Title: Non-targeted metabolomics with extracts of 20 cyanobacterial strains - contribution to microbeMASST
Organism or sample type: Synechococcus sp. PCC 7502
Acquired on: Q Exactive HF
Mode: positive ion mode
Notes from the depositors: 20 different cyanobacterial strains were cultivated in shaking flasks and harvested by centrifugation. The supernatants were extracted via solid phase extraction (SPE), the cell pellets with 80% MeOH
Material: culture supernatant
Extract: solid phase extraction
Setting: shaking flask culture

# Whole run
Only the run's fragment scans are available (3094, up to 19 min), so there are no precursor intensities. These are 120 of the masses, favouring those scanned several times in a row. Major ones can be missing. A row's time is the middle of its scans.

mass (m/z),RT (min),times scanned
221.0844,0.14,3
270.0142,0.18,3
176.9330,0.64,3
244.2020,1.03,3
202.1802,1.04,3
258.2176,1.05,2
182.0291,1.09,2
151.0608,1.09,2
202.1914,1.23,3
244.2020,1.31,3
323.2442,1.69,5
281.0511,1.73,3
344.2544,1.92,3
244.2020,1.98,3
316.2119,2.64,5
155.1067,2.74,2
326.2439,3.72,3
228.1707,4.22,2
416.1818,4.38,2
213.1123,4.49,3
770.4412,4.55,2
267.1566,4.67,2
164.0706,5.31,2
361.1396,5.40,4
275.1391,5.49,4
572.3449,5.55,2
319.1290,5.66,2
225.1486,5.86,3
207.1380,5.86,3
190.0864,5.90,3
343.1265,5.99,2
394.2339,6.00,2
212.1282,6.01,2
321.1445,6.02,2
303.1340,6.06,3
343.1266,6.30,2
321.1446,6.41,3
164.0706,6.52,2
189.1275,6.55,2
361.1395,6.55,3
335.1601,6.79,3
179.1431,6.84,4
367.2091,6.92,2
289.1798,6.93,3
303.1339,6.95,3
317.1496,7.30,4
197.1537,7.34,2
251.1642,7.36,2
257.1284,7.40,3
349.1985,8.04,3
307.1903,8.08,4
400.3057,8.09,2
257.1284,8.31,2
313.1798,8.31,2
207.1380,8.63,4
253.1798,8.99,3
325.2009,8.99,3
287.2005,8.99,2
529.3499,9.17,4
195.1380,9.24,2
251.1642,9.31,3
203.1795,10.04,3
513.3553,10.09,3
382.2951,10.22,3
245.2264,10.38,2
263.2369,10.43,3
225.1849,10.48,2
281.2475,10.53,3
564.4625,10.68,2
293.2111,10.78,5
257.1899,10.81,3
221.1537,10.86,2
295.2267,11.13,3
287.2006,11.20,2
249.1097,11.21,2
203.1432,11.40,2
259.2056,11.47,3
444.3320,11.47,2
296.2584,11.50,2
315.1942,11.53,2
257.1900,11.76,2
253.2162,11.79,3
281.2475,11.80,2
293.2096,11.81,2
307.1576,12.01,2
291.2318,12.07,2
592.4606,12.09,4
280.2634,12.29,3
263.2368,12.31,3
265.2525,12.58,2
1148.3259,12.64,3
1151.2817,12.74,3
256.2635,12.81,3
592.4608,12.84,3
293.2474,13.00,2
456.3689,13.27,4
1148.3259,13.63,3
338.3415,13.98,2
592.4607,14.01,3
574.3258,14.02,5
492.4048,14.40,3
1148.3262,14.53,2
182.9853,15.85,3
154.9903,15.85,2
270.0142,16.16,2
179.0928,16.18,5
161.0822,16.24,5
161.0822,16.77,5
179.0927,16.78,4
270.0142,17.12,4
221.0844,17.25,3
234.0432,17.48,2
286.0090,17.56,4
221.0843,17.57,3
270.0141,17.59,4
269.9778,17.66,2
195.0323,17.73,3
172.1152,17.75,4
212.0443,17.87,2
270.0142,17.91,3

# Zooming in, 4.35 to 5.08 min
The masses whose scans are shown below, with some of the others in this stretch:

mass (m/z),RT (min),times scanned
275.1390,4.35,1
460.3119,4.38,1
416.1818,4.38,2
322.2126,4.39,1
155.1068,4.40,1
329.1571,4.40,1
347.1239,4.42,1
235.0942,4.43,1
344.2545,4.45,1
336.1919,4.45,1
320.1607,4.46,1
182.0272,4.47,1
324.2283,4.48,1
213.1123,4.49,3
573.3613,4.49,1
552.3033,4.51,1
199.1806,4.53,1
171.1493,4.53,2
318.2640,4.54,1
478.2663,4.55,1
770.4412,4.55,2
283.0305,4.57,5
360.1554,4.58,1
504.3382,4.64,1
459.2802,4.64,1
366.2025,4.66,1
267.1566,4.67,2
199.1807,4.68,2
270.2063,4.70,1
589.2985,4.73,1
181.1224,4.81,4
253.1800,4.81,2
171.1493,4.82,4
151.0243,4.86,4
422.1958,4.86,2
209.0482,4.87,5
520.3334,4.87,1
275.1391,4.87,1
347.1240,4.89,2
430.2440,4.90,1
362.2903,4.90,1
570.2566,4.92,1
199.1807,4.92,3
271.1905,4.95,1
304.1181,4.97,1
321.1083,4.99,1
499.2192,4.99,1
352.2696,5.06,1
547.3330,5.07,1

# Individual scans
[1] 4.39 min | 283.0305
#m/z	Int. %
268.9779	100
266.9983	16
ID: Likely inorganic or metal-containing ion. (p = 0.80)

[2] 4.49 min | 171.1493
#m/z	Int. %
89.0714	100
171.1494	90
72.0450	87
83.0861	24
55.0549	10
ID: C9H19N2O+; most likely C9H18N2O as [M+H]+. No structure assigned. (p = 0.90).
Possible structures for C9H18N2O [M+H]+ (probability): 3-Cyclohexyl-1,1-dimethylurea, CN(C)C(=O)NC1CCCCC1 0.28; other 0.72
Peaks: m/z 171.1494 precursor; m/z 89.0714 C3H9N2O+ loss of C6H10; m/z 83.0861 C6H11+ loss of C3H8N2O; m/z 72.0450 C3H6NO+ loss of C6H13N; m/z 55.0549 C4H7+

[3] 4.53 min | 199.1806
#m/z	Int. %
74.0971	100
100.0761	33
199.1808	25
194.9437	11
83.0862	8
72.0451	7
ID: C11H23N2O+; most likely C11H22N2O as [M+H]+. No structure assigned. (p = 0.96). Likely class: Organic carbonic acids and derivatives.
Possible structures for C11H22N2O [M+H]+ (probability): 3-cyclohexyl-1,1-diethylurea, CCN(CC)C(=O)NC1CCCCC1 0.20; other 0.80
Peaks: m/z 199.1808 precursor; m/z 100.0761 C5H10NO+ loss of C6H13N; m/z 83.0862 C6H11+; m/z 74.0971 C4H12N+; m/z 72.0451 C3H6NO+

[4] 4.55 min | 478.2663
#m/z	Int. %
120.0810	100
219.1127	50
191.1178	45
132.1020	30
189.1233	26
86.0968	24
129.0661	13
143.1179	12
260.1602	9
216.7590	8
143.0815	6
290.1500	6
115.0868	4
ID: C23H36N5O6+; most likely C23H35N5O6 as [M+H]+. No structure assigned. (p = 0.99). Likely class: Polypeptides.
Possible structures for C23H35N5O6 [M+H]+ (probability): CC(C)CC(NC(=O)CNC(=O)C(C)NC(=O)C(C)NC(=O)C(N)Cc1ccccc1)C(=O)O (in silico) 0.11; other 0.89
Peaks: m/z 290.1500 C15H20N3O3+; m/z 219.1127 C12H15N2O2+; m/z 191.1178 C11H15N2O+; m/z 189.1233 C8H17N2O3+; m/z 143.1179 C7H15N2O+; m/z 143.0815 C6H11N2O2+; m/z 132.1020 C6H14NO2+; m/z 129.0661 C5H9N2O2+; m/z 120.0810 C8H10N+; m/z 115.0868 C5H11N2O+; m/z 86.0968 C5H12N+

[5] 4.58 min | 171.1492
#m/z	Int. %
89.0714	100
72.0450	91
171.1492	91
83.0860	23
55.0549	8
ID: C9H19N2O+; most likely C9H18N2O as [M+H]+. No structure assigned. (p = 0.90).
Possible structures for C9H18N2O [M+H]+ (probability): 3-Cyclohexyl-1,1-dimethylurea, CN(C)C(=O)NC1CCCCC1 0.28; other 0.72
Peaks: m/z 171.1492 precursor; m/z 89.0714 C3H9N2O+ loss of C6H10; m/z 83.0860 C6H11+ loss of C3H8N2O; m/z 72.0450 C3H6NO+ loss of C6H13N; m/z 55.0549 C4H7+

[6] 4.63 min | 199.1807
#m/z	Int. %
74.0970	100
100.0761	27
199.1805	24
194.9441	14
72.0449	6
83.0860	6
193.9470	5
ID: C11H23N2O+; most likely C11H22N2O as [M+H]+. No structure assigned. (p = 0.95). Likely class: Organic carbonic acids and derivatives.
Possible structures for C11H22N2O [M+H]+ (probability): 3-cyclohexyl-1,1-diethylurea, CCN(CC)C(=O)NC1CCCCC1 0.20; other 0.80
Peaks: m/z 199.1805 precursor; m/z 100.0761 C5H10NO+ loss of C6H13N; m/z 83.0860 C6H11+; m/z 74.0970 C4H12N+; m/z 72.0449 C3H6NO+

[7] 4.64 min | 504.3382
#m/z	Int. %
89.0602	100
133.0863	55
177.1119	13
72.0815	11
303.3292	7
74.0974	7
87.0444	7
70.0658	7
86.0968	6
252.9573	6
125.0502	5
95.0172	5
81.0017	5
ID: C22H50NO11+; most likely C22H46O11 as [M+NH4]+. No structure assigned. (p = 0.93). Likely class: Organooxygen compounds.
Possible structures for C22H46O11 [M+NH4]+ (probability): CCOCCOCCOCCOCCOCCOCCOCCOCCOCCOCCO 0.50; CCC(O)COCCOCCOCCOCCOCCOCCOCCOCCOCCO 0.04; other 0.46
Peaks: m/z 177.1119 C8H17O4+; m/z 133.0863 C6H13O3+; m/z 89.0602 C4H9O2+; m/z 87.0444 C4H7O2+

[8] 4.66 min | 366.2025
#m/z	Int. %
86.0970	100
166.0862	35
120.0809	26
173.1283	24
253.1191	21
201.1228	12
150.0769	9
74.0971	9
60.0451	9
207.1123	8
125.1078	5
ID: C18H28N3O5+; most likely C18H27N3O5 as [M+H]+. No structure assigned. (p = 0.96). Likely class: Polypeptides.
Possible structures for C18H27N3O5 [M+H]+ (probability): Ile-Ser-Phe, CCC(C)C(N)C(=O)NC(CO)C(=O)NC(Cc1ccccc1)C(=O)O 0.50; Leu-Ser-Phe, CC(C)CC(N)C(=O)NC(CO)C(=O)NC(Cc1ccccc1)C(=O)O 0.12; other 0.38
Peaks: m/z 253.1191 C12H17N2O4+; m/z 173.1283 C8H17N2O2+; m/z 166.0862 C9H12NO2+; m/z 150.0769 C5H12NO4+; m/z 125.1078 C7H13N2+; m/z 120.0809 C8H10N+; m/z 86.0970 C5H12N+; m/z 74.0971 C4H12N+; m/z 60.0451 C2H6NO+

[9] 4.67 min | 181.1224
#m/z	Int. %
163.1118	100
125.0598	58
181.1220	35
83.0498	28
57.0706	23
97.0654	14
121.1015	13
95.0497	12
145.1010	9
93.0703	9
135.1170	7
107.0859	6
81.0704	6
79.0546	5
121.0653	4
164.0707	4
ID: C11H17O2+; most likely C11H16O2 as [M+H]+. No structure assigned. (p = 0.94).
Possible structures for C11H16O2 [M+H]+ (probability): 3-methyl-1-(7-oxabicyclo[2.2.1]heptan-2-yl)but-2-en-1-one, CC(C)=CC(=O)C1CC2CCC1O2 0.10; 2,2-dimethyl-5,6,7,8-tetrahydro-3H-chromen-4-one, CC1(C)CC(=O)C2=C(CCCC2)O1 0.06; CC(C)=CC(=O)CC1CCCC1=O (in silico) 0.03; other 0.81
Peaks: m/z 181.1220 precursor; m/z 163.1118 C11H15O+ loss of H2O; m/z 145.1010 C11H13+ loss of 2 H2O; m/z 135.1170 C10H15+ loss of CH2O2; m/z 125.0598 C7H9O2+ loss of C4H8; m/z 121.1015 C9H13+ loss of C2H4O2; m/z 121.0653 C8H9O+ loss of C3H8O; m/z 107.0859 C8H11+ loss of C3H6O2; m/z 97.0654 C6H9O+ loss of C5H8O; m/z 95.0497 C6H7O+ loss of C5H10O; m/z 93.0703 C7H9+ loss of C4H8O2; m/z 83.0498 C5H7O+ loss of C6H10O; m/z 81.0704 C6H9+; m/z 79.0546 C6H7+; m/z 57.0706 C4H9+

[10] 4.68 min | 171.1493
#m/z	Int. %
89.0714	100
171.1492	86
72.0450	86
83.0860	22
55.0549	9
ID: C9H19N2O+; most likely C9H18N2O as [M+H]+. No structure assigned. (p = 0.90).
Possible structures for C9H18N2O [M+H]+ (probability): 3-Cyclohexyl-1,1-dimethylurea, CN(C)C(=O)NC1CCCCC1 0.28; other 0.72
Peaks: m/z 171.1492 precursor; m/z 89.0714 C3H9N2O+ loss of C6H10; m/z 83.0860 C6H11+ loss of C3H8N2O; m/z 72.0450 C3H6NO+ loss of C6H13N; m/z 55.0549 C4H7+

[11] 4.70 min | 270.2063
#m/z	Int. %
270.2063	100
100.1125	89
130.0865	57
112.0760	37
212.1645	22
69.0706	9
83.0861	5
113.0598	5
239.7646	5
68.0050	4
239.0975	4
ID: Ion formula C15H28NO3+; adduct and structure open. (p = 0.92).
Peaks: m/z 270.2063 precursor; m/z 212.1645 C12H22NO2+ loss of C3H6O; m/z 130.0865 C6H12NO2+; m/z 113.0598 C6H9O2+; m/z 112.0760 C6H10NO+; m/z 100.1125 C6H14N+; m/z 83.0861 C6H11+; m/z 69.0706 C5H9+

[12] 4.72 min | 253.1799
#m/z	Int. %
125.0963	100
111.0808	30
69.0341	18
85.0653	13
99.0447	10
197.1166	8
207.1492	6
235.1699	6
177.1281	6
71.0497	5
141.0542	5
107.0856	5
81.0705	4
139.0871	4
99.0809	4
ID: Ion formula C15H25O3+; adduct and structure open. (p = 1.00).
Peaks: m/z 235.1699 C15H23O2+ loss of H2O; m/z 177.1281 C12H17O+ loss of C3H8O2; m/z 141.0542 C7H9O3+; m/z 125.0963 C8H13O+; m/z 111.0808 C7H11O+; m/z 107.0856 C8H11+; m/z 99.0809 C6H11O+; m/z 99.0447 C5H7O2+; m/z 85.0653 C5H9O+; m/z 81.0705 C6H9+; m/z 71.0497 C4H7O+; m/z 69.0341 C4H5O+

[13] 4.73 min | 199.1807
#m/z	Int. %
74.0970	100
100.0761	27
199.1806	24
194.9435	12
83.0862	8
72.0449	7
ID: C11H23N2O+; most likely C11H22N2O as [M+H]+. No structure assigned. (p = 0.95). Likely class: Organic carbonic acids and derivatives.
Possible structures for C11H22N2O [M+H]+ (probability): 3-cyclohexyl-1,1-diethylurea, CCN(CC)C(=O)NC1CCCCC1 0.20; other 0.80
Peaks: m/z 199.1806 precursor; m/z 100.0761 C5H10NO+ loss of C6H13N; m/z 83.0862 C6H11+; m/z 74.0970 C4H12N+; m/z 72.0449 C3H6NO+

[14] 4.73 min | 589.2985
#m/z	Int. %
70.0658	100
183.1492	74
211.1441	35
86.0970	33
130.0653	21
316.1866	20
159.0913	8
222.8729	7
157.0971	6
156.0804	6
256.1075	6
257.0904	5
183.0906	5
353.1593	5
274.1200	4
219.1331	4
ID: Ion formula probably C28H41N6O8+. This ion alone may not settle the call. (p = 0.60).
Peaks: m/z 316.1866 C12H24N6O4+•; m/z 274.1200 C14H16N3O3+; m/z 211.1441 C11H19N2O2+; m/z 183.1492 C10H19N2O+; m/z 159.0913 C10H11N2+; m/z 157.0971 C7H13N2O2+; m/z 156.0804 C11H10N+; m/z 130.0653 C9H8N+; m/z 86.0970 C5H12N+; m/z 70.0658 C4H8N+

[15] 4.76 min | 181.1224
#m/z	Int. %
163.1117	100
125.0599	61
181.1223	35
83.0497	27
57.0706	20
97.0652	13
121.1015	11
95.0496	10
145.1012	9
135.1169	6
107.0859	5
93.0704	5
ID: C11H17O2+; most likely C11H16O2 as [M+H]+. No structure assigned. (p = 0.95).
Possible structures for C11H16O2 [M+H]+ (probability): 3-methyl-1-(7-oxabicyclo[2.2.1]heptan-2-yl)but-2-en-1-one, CC(C)=CC(=O)C1CC2CCC1O2 0.10; 2,2-dimethyl-5,6,7,8-tetrahydro-3H-chromen-4-one, CC1(C)CC(=O)C2=C(CCCC2)O1 0.06; CC(C)=CC(=O)CC1CCCC1=O (in silico) 0.03; other 0.81
Peaks: m/z 181.1223 precursor; m/z 163.1117 C11H15O+ loss of H2O; m/z 145.1012 C11H13+ loss of 2 H2O; m/z 135.1169 C10H15+ loss of CH2O2; m/z 125.0599 C7H9O2+ loss of C4H8; m/z 121.1015 C9H13+ loss of C2H4O2; m/z 107.0859 C8H11+ loss of C3H6O2; m/z 97.0652 C6H9O+ loss of C5H8O; m/z 95.0496 C6H7O+ loss of C5H10O; m/z 93.0704 C7H9+ loss of C4H8O2; m/z 83.0497 C5H7O+ loss of C6H10O; m/z 57.0706 C4H9+

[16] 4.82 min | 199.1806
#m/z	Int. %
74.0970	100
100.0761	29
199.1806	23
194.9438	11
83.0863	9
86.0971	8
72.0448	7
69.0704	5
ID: C11H23N2O+; most likely C11H22N2O as [M+H]+. No structure assigned. (p = 0.95). Likely class: Organic carbonic acids and derivatives.
Possible structures for C11H22N2O [M+H]+ (probability): 3-cyclohexyl-1,1-diethylurea, CCN(CC)C(=O)NC1CCCCC1 0.20; other 0.80
Peaks: m/z 199.1806 precursor; m/z 100.0761 C5H10NO+ loss of C6H13N; m/z 86.0971 C5H12N+; m/z 83.0863 C6H11+; m/z 74.0970 C4H12N+; m/z 72.0448 C3H6NO+; m/z 69.0704 C5H9+

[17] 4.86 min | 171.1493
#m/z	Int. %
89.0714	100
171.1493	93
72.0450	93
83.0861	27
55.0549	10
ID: C9H19N2O+; most likely C9H18N2O as [M+H]+. No structure assigned. (p = 0.91).
Possible structures for C9H18N2O [M+H]+ (probability): 3-Cyclohexyl-1,1-dimethylurea, CN(C)C(=O)NC1CCCCC1 0.28; other 0.72
Peaks: m/z 171.1493 precursor; m/z 89.0714 C3H9N2O+ loss of C6H10; m/z 83.0861 C6H11+ loss of C3H8N2O; m/z 72.0450 C3H6NO+ loss of C6H13N; m/z 55.0549 C4H7+

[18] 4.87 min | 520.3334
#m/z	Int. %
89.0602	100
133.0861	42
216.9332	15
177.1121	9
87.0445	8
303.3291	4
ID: Level 3: C22H46O12 | [M+NH4]+ | undecaethylene glycol or isomer | OCCOCCOCCOCCOCCOCCOCCOCCOCCOCCOCCO.
Peaks: m/z 177.1121 C8H17O4+; m/z 133.0861 C6H13O3+; m/z 89.0602 C4H9O2+; m/z 87.0445 C4H7O2+

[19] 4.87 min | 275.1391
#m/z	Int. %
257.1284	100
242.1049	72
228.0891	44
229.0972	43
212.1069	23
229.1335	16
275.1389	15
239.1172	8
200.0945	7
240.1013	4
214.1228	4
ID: C15H19N2O3+; most likely C15H18N2O3 as [M+H]+. No structure assigned. (p = 0.94).
Peaks: m/z 275.1389 precursor; m/z 257.1284 C15H17N2O2+ loss of H2O; m/z 242.1049 C14H14N2O2+•; m/z 229.1335 C14H17N2O+ loss of CH2O2; m/z 229.0972 C13H13N2O2+ loss of C2H6O; m/z 228.0891 C13H12N2O2+•; m/z 214.1228 C14H16NO+ loss of CH3NO2; m/z 212.1069 C14H14NO+ loss of CH5NO2

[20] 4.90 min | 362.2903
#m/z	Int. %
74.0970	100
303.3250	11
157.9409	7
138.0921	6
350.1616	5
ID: C19H40NO5+; most likely C19H39NO5 as [M+H]+. No structure assigned. (p = 0.78).
Peaks: m/z 138.0921 C8H12NO+; m/z 74.0970 C4H12N+

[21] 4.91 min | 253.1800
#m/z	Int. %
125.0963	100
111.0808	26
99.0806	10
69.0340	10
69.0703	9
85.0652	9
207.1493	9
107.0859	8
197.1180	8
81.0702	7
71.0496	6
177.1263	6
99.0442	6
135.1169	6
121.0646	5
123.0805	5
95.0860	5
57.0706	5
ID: Ion formula C15H25O3+; adduct and structure open. (p = 1.00).
Peaks: m/z 197.1180 C11H17O3+ loss of C4H8; m/z 135.1169 C10H15+; m/z 125.0963 C8H13O+; m/z 123.0805 C8H11O+; m/z 121.0646 C8H9O+; m/z 111.0808 C7H11O+; m/z 107.0859 C8H11+; m/z 99.0806 C6H11O+; m/z 99.0442 C5H7O2+; m/z 95.0860 C7H11+; m/z 85.0652 C5H9O+; m/z 81.0702 C6H9+; m/z 71.0496 C4H7O+; m/z 69.0703 C5H9+; m/z 69.0340 C4H5O+; m/z 57.0706 C4H9+

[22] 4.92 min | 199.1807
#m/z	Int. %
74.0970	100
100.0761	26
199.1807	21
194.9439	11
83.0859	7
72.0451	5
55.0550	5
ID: C11H23N2O+; most likely C11H22N2O as [M+H]+. No structure assigned. (p = 0.95). Likely class: Organic carbonic acids and derivatives.
Possible structures for C11H22N2O [M+H]+ (probability): 3-cyclohexyl-1,1-diethylurea, CCN(CC)C(=O)NC1CCCCC1 0.20; other 0.80
Peaks: m/z 199.1807 precursor; m/z 100.0761 C5H10NO+ loss of C6H13N; m/z 83.0859 C6H11+; m/z 74.0970 C4H12N+; m/z 72.0451 C3H6NO+; m/z 55.0550 C4H7+

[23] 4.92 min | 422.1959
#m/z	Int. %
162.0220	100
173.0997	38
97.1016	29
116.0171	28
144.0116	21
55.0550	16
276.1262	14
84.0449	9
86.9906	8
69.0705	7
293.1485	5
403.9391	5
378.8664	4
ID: C17H32N3O7S+; most likely C17H31N3O7S as [M+H]+. No structure assigned. (p = 0.88). Likely class: Carboxylic acids and derivatives.
Possible structures for C17H31N3O7S [M+H]+ (probability): CCCCC(CCO)SCC(NC(=O)CCC(N)C(=O)O)C(=O)NCC(=O)O (in silico) 0.10; CCCC(C)(CCO)SCC(NC(=O)CCC(N)C(=O)O)C(=O)NCC(=O)O 0.08; CCCCCC(CO)SCC(NC(=O)CCC(N)C(=O)O)C(=O)NCC(=O)O (in silico) 0.06; CCCCCC(O)CSCC(NC(=O)CCC(N)C(=O)O)C(=O)NCC(=O)O (in silico) 0.05; other 0.71
Peaks: m/z 173.0997 C9H17OS+; m/z 162.0220 C5H8NO3S+; m/z 144.0116 C5H6NO2S+; m/z 116.0171 C4H6NOS+; m/z 97.1016 C7H13+; m/z 86.9906 C3H3OS+; m/z 84.0449 C4H6NO+; m/z 69.0705 C5H9+; m/z 55.0550 C4H7+

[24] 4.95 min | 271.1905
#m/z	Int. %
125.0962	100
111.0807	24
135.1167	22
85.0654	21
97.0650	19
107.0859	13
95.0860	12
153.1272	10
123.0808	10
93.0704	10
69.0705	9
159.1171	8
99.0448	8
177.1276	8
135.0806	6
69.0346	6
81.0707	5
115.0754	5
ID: Ion formula C15H27O4+; adduct and structure open. (p = 1.00).
Peaks: m/z 177.1276 C12H17O+; m/z 159.1171 C12H15+; m/z 153.1272 C10H17O+; m/z 135.1167 C10H15+; m/z 135.0806 C9H11O+; m/z 125.0962 C8H13O+; m/z 123.0808 C8H11O+; m/z 115.0754 C6H11O2+; m/z 111.0807 C7H11O+; m/z 107.0859 C8H11+; m/z 99.0448 C5H7O2+; m/z 97.0650 C6H9O+; m/z 95.0860 C7H11+; m/z 93.0704 C7H9+; m/z 85.0654 C5H9O+; m/z 81.0707 C6H9+; m/z 69.0705 C5H9+; m/z 69.0346 C4H5O+

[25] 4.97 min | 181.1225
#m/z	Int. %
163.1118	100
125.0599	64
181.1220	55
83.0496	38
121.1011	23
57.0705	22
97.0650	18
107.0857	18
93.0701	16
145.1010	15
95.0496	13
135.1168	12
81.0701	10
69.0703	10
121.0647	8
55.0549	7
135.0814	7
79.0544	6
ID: C11H17O2+; most likely C11H16O2 as [M+H]+. No structure assigned. (p = 0.93).
Possible structures for C11H16O2 [M+H]+ (probability): 3-methyl-1-(7-oxabicyclo[2.2.1]heptan-2-yl)but-2-en-1-one, CC(C)=CC(=O)C1CC2CCC1O2 0.10; 2,2-dimethyl-5,6,7,8-tetrahydro-3H-chromen-4-one, CC1(C)CC(=O)C2=C(CCCC2)O1 0.06; CC(C)=CC(=O)CC1CCCC1=O (in silico) 0.03; other 0.81
Peaks: m/z 181.1220 precursor; m/z 163.1118 C11H15O+ loss of H2O; m/z 145.1010 C11H13+ loss of 2 H2O; m/z 135.1168 C10H15+ loss of CH2O2; m/z 135.0814 C9H11O+ loss of C2H6O; m/z 125.0599 C7H9O2+ loss of C4H8; m/z 121.1011 C9H13+ loss of C2H4O2; m/z 121.0647 C8H9O+ loss of C3H8O; m/z 107.0857 C8H11+ loss of C3H6O2; m/z 97.0650 C6H9O+ loss of C5H8O; m/z 95.0496 C6H7O+ loss of C5H10O; m/z 93.0701 C7H9+ loss of C4H8O2; m/z 83.0496 C5H7O+ loss of C6H10O; m/z 81.0701 C6H9+; m/z 79.0544 C6H7+; m/z 69.0703 C5H9+; m/z 57.0705 C4H9+; m/z 55.0549 C4H7+

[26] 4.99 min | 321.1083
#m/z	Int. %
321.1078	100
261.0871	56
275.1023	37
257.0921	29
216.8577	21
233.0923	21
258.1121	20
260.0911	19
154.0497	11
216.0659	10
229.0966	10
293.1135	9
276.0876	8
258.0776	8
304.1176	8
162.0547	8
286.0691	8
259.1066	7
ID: Ion formula C15H17N2O6+; adduct and structure open. (p = 0.98).
Peaks: m/z 321.1078 precursor; m/z 293.1135 C14H17N2O5+ loss of CO; m/z 276.0876 C14H14NO5+ loss of CH3NO; m/z 261.0871 C13H13N2O4+ loss of C2H4O2; m/z 258.0776 C14H12NO4+ loss of CH5NO2; m/z 257.0921 C14H13N2O3+ loss of CH2O2 + H2O; m/z 233.0923 C12H13N2O3+ loss of C3H4O3; m/z 216.0659 C12H10NO3+; m/z 162.0547 C9H8NO2+; m/z 154.0497 C7H8NO3+

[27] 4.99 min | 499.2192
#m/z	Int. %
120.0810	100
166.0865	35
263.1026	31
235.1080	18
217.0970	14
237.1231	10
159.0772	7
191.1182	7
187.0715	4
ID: Ion formula C25H31N4O7+; adduct and structure open. (p = 1.00).
Peaks: m/z 263.1026 C13H15N2O4+; m/z 235.1080 C12H15N2O3+; m/z 217.0970 C12H13N2O2+; m/z 191.1182 C11H15N2O+; m/z 187.0715 C7H11N2O4+; m/z 166.0865 C9H12NO2+; m/z 159.0772 C6H11N2O3+; m/z 120.0810 C8H10N+

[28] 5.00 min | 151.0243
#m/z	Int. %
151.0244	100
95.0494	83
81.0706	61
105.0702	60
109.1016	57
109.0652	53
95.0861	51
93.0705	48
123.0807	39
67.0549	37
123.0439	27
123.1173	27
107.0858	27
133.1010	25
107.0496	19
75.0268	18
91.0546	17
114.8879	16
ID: Not annotated.

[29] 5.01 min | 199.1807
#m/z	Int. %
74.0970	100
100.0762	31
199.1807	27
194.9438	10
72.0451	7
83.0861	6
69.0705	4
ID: C11H23N2O+; most likely C11H22N2O as [M+H]+. No structure assigned. (p = 0.95). Likely class: Organic carbonic acids and derivatives.
Possible structures for C11H22N2O [M+H]+ (probability): 3-cyclohexyl-1,1-diethylurea, CCN(CC)C(=O)NC1CCCCC1 0.20; other 0.80
Peaks: m/z 199.1807 precursor; m/z 100.0762 C5H10NO+ loss of C6H13N; m/z 83.0861 C6H11+; m/z 74.0970 C4H12N+; m/z 72.0451 C3H6NO+; m/z 69.0705 C5H9+

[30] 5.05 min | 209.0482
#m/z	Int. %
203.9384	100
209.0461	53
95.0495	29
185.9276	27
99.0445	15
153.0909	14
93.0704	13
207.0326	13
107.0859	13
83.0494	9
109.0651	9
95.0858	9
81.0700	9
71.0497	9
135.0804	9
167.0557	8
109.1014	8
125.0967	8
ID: Likely inorganic or metal-containing ion. This scan alone may not settle the call. (p = 0.78)

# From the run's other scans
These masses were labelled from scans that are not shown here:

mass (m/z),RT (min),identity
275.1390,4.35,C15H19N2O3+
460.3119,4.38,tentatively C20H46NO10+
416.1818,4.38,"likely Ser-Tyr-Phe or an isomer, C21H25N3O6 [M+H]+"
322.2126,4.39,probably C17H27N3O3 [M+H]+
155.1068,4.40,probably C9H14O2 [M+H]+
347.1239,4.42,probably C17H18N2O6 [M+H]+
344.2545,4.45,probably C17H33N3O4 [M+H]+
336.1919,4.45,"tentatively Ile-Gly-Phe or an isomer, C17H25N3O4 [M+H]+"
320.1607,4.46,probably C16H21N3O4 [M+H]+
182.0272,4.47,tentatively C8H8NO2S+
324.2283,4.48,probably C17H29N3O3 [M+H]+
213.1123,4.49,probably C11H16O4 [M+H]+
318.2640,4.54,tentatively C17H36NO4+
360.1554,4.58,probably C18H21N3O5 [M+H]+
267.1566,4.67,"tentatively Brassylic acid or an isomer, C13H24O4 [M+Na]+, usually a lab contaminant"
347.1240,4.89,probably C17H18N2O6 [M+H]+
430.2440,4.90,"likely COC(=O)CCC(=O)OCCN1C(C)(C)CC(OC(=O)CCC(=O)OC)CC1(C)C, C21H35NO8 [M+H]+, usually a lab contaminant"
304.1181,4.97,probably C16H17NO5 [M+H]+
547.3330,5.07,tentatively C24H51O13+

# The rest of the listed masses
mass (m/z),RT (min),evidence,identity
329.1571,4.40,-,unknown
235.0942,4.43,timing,probably [M+Na]+ of the molecule that gives 213.1123 (C11H16O4)
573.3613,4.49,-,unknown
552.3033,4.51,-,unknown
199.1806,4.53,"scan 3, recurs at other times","probably C11H22N2O [M+H]+ (perhaps background, or a peak's tail)"
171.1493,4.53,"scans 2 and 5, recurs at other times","probably C9H18N2O [M+H]+ (perhaps background, or a peak's tail)"
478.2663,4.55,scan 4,probably C23H35N5O6 [M+H]+
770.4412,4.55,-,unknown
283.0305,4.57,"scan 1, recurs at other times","probably an inorganic or metal-containing ion (perhaps background, or a peak's tail)"
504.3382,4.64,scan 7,probably C22H46O11 [M+NH4]+
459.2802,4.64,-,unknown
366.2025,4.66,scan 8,probably C18H27N3O5 [M+H]+
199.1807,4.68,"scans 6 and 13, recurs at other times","probably C11H22N2O [M+H]+ (perhaps background, or a peak's tail)"
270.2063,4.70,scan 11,C15H28NO3+
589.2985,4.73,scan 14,tentatively C28H41N6O8+
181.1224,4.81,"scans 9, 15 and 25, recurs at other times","probably C11H16O2 [M+H]+ (perhaps background, or a peak's tail)"
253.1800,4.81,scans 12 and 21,C15H25O3+
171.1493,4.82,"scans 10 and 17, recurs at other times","probably C9H18N2O [M+H]+ (perhaps background, or a peak's tail)"
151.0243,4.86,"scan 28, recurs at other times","unknown (perhaps background, or a peak's tail)"
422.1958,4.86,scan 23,probably C17H31N3O7S [M+H]+
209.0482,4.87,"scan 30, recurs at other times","probably an inorganic or metal-containing ion (perhaps background, or a peak's tail)"
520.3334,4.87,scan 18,"tentatively undecaethylene glycol or an isomer, C22H46O12 [M+NH4]+, usually a lab contaminant"
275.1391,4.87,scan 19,probably C15H18N2O3 [M+H]+
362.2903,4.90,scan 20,probably C19H39NO5 [M+H]+
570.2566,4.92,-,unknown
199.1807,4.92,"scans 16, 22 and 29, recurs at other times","probably C11H22N2O [M+H]+ (perhaps background, or a peak's tail)"
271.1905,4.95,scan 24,C15H27O4+
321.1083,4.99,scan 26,C15H17N2O6+
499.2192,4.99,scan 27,C25H31N4O7+
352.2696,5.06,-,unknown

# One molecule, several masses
- At 4.49 min, 2 masses probably come from one molecule, C11H16O4: 213.1123 [M+H]+ and 235.0942 [M+Na]+.